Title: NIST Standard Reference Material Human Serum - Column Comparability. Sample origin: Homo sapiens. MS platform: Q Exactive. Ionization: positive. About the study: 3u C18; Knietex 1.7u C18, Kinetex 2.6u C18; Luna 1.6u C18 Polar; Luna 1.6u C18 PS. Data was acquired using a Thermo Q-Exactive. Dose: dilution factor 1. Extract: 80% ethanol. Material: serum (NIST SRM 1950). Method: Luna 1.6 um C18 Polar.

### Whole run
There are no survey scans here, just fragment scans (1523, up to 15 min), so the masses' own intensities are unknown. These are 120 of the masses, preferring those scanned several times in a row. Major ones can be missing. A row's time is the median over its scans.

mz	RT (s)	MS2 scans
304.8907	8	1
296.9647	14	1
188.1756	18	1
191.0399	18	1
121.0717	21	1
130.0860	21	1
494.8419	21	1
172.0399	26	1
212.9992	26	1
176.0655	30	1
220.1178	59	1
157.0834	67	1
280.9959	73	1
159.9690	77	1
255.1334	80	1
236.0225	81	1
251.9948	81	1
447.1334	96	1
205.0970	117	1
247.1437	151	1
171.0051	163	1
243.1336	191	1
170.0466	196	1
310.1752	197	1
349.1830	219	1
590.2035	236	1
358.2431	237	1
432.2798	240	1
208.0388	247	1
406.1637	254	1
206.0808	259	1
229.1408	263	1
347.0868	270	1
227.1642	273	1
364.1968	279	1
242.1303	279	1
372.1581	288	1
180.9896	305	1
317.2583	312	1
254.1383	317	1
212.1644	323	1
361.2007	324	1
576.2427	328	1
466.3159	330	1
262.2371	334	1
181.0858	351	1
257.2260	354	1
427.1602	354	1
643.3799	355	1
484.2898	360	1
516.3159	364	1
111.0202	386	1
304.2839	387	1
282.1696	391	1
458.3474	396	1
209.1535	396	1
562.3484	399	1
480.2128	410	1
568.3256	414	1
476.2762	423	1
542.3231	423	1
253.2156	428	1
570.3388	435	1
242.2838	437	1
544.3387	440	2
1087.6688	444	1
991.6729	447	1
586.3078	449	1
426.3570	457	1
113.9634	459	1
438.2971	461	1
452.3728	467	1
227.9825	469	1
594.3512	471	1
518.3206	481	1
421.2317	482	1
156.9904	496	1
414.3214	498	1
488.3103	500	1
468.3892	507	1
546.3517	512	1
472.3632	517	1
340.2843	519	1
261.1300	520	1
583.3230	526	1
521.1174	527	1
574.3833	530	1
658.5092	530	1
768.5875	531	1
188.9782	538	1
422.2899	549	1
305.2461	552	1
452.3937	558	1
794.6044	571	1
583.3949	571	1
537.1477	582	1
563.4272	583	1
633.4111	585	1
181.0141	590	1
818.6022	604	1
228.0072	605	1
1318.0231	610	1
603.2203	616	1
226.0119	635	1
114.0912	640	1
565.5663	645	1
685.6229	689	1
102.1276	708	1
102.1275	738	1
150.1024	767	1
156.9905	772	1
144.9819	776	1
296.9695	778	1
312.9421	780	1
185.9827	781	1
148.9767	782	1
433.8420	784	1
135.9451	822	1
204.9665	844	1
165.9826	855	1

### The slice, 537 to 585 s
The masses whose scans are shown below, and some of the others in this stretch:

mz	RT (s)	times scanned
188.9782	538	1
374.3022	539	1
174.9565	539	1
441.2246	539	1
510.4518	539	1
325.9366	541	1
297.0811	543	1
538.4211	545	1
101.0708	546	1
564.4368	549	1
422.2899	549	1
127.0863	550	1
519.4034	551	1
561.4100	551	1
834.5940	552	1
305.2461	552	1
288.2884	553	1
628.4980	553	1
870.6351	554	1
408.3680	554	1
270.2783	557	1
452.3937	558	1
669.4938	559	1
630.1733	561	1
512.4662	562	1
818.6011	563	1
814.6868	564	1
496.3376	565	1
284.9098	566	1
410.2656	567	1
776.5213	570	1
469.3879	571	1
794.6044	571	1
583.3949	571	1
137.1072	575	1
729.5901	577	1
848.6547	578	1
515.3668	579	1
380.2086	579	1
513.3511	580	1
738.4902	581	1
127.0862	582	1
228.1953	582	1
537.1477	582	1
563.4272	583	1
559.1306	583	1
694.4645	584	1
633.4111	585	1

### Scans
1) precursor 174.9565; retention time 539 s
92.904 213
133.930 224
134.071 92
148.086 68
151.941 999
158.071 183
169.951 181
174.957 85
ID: Likely inorganic or metal-containing ion.

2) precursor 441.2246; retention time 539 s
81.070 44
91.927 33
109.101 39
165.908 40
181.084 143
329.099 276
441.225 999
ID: Best ion formula, uncertain: C24H34NaO6+.
Peaks:
- 441.225 precursor
- 329.099 C16H18NaO6+
- 109.101 C8H13+
- 81.070 C6H9+

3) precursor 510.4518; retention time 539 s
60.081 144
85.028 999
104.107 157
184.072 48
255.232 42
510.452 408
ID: Best ion formula, uncertain: C31H60NO4+. A better scan would help confirm this.
Peaks:
- 510.452 precursor
- 255.232 C16H31O2+
- 104.107 C5H14NO+
- 85.028 C4H5O2+
- 60.081 C3H10N+

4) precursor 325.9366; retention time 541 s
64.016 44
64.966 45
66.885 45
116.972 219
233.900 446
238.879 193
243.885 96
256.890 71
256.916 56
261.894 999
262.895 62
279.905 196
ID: Likely inorganic or metal-containing ion.

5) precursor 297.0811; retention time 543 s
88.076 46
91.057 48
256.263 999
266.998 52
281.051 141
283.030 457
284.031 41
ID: Likely metal adduct ion.

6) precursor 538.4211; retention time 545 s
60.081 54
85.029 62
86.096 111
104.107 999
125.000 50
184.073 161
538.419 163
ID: Likely formula C28H60NO6P ([M+H]+, ion C28H61NO6P+). Class: Glycerophospholipids.
Peaks:
- 538.419 precursor
- 184.073 C5H15NO4P+
- 125.000 C2H6O4P+
- 104.107 C5H14NO+
- 86.096 C5H12N+
- 85.029 C4H5O2+
- 60.081 C3H10N+

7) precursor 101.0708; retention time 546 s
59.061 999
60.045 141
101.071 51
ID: Likely formula C4H8N2O ([M+H]+, ion C4H9N2O+). Class: Carboxylic acids and derivatives.
Peaks:
- 101.071 precursor
- 60.045 C2H6NO+
- 59.061 C2H7N2+
Ranked candidates for C4H8N2O [M+H]+:
- N-(1-aminoethylidene)acetamide, CC(=O)N=C(C)N (0.17)
- N-(methyliminomethyl)acetamide, CN=CNC(C)=O (0.05)
- none of these (0.78)

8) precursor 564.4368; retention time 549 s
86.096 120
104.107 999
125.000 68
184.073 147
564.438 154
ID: Likely formula C30H62NO6P ([M+H]+, ion C30H63NO6P+). Class: Glycerophospholipids.
Peaks:
- 564.438 precursor
- 184.073 C5H15NO4P+
- 125.000 C2H6O4P+
- 104.107 C5H14NO+
- 86.096 C5H12N+

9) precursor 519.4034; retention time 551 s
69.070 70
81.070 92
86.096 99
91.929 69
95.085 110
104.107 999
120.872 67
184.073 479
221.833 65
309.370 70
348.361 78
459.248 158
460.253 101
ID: Fragments with one fitting formula: 104.107 C5H14NO+, 95.085 C7H11+, 86.096 C5H12N+, 81.070 C6H9+, 69.070 C5H9+. Formula: undetermined. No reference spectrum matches.

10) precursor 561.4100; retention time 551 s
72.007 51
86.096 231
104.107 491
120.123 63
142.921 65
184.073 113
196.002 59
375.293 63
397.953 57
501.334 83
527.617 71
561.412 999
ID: Fragments with one fitting formula: 104.107 C5H14NO+, 86.096 C5H12N+. Candidate ion formulas, none certain: C29H57N2O8+ 0.13. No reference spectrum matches.

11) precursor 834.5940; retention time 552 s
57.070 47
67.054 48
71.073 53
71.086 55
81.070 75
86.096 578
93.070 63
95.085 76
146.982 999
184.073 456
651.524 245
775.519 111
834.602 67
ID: Likely formula C46H86NO8P ([M+Na]+, ion C46H86NNaO8P+).
Peaks:
- 834.602 precursor
- 146.982 C2H5NaO4P+
- 95.085 C7H11+
- 93.070 C7H9+
- 86.096 C5H12N+
- 81.070 C6H9+
- 71.086 C5H11+
- 67.054 C5H7+
- 57.070 C4H9+

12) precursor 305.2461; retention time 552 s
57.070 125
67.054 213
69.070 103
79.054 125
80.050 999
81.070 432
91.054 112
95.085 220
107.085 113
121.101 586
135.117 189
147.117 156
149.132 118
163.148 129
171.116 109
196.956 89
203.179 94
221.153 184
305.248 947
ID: Ion formula C20H33O2+; adduct and structure open.
Peaks:
- 305.248 precursor
- 221.153 C14H21O2+
- 203.179 C15H23+
- 163.148 C12H19+
- 149.132 C11H17+
- 147.117 C11H15+
- 135.117 C10H15+
- 121.101 C9H13+
- 107.085 C8H11+
- 95.085 C7H11+
- 91.054 C7H7+
- 81.070 C6H9+
- 79.054 C6H7+
- 69.070 C5H9+
- 67.054 C5H7+
- 57.070 C4H9+

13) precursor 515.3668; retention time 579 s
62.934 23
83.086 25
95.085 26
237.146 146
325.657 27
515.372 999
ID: Fragments with one fitting formula: 95.085 C7H11+, 83.086 C6H11+. Formula: undetermined. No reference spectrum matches.

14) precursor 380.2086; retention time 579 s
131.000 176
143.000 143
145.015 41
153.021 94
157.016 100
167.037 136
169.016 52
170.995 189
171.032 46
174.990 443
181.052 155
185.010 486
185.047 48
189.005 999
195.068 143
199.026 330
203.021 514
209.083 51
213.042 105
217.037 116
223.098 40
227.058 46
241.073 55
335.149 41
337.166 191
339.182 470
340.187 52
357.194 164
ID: Likely metal adduct ion.

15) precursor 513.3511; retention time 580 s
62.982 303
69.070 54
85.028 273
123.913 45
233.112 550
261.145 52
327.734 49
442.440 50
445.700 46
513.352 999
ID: Fragments with one fitting formula: 85.028 C4H5O2+, 69.070 C5H9+. Formula: undetermined. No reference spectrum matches.

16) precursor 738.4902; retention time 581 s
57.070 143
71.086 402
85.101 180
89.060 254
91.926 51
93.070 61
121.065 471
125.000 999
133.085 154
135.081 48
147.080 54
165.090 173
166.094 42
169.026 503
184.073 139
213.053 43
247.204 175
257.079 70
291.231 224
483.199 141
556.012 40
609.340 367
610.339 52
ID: Likely formula C37H69O11P ([M+NH4]+, ion C37H73NO11P+).
Peaks:
- 609.340 C29H54O11P+
- 483.199 C20H36O11P+
- 291.231 C19H31O2+
- 257.079 C8H18O7P+
- 213.053 C6H14O6P+
- 184.073 C5H15NO4P+
- 169.026 C4H10O5P+
- 165.090 C10H13O2+
- 147.080 C10H11O+
- 135.081 C9H11O+
- 125.000 C2H6O4P+
- 121.065 C8H9O+
- 93.070 C7H9+
- 85.101 C6H13+
- 71.086 C5H11+
- 57.070 C4H9+

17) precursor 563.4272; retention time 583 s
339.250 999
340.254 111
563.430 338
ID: Best ion formula, uncertain: C32H60NaO6+.
Peaks:
- 563.430 precursor
- 339.250 C18H36NaO4+

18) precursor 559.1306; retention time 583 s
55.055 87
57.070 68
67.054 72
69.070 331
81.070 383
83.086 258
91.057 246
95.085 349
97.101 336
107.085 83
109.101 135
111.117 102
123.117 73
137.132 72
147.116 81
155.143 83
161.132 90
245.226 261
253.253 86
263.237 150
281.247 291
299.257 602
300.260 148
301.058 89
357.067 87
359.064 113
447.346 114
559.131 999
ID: Fragments with one fitting formula: 161.132 C12H17+, 155.143 C10H19O+, 147.116 C11H15+, 137.132 C10H17+, 123.117 C9H15+, 111.117 C8H15+, 109.101 C8H13+, 107.085 C8H11+, 97.101 C7H13+, 95.085 C7H11+, 83.086 C6H11+, 81.070 C6H9+, 69.070 C5H9+, 67.054 C5H7+, 57.070 C4H9+, 55.055 C4H7+. Formula: undetermined. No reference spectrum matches.

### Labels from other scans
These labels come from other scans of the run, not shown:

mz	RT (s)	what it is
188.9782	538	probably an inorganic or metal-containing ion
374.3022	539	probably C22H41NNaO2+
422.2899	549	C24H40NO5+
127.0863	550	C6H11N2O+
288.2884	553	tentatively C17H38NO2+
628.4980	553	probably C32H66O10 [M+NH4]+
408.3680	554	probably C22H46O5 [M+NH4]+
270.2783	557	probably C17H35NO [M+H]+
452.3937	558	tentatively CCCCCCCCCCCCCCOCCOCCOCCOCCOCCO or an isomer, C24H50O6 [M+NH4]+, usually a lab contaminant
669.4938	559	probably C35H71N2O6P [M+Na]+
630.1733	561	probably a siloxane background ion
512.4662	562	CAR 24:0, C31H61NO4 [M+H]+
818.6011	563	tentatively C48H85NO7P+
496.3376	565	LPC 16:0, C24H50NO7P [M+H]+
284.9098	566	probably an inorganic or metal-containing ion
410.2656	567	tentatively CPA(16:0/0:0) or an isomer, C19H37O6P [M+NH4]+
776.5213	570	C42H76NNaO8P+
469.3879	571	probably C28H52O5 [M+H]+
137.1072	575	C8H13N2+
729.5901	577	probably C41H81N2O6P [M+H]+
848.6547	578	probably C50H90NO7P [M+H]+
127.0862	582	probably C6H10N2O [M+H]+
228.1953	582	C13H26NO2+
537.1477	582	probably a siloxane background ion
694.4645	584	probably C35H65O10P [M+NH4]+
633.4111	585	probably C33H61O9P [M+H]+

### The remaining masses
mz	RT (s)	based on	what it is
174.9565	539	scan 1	probably an inorganic or metal-containing ion
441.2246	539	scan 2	tentatively C24H34NaO6+
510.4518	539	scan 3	tentatively C31H60NO4+
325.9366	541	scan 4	probably an inorganic or metal-containing ion
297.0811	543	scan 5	probably a metal adduct ion
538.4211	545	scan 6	probably C28H60NO6P [M+H]+
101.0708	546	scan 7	probably C4H8N2O [M+H]+
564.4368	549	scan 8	probably C30H62NO6P [M+H]+
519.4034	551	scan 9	unknown
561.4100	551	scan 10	unknown
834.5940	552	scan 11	probably C46H86NO8P [M+Na]+
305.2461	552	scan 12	C20H33O2+
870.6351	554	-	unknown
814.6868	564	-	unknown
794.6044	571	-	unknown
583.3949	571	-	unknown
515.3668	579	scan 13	unknown
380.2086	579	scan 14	probably a metal adduct ion
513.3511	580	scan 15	unknown
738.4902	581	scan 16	probably C37H69O11P [M+NH4]+
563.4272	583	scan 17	tentatively C32H60NaO6+
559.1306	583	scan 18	unknown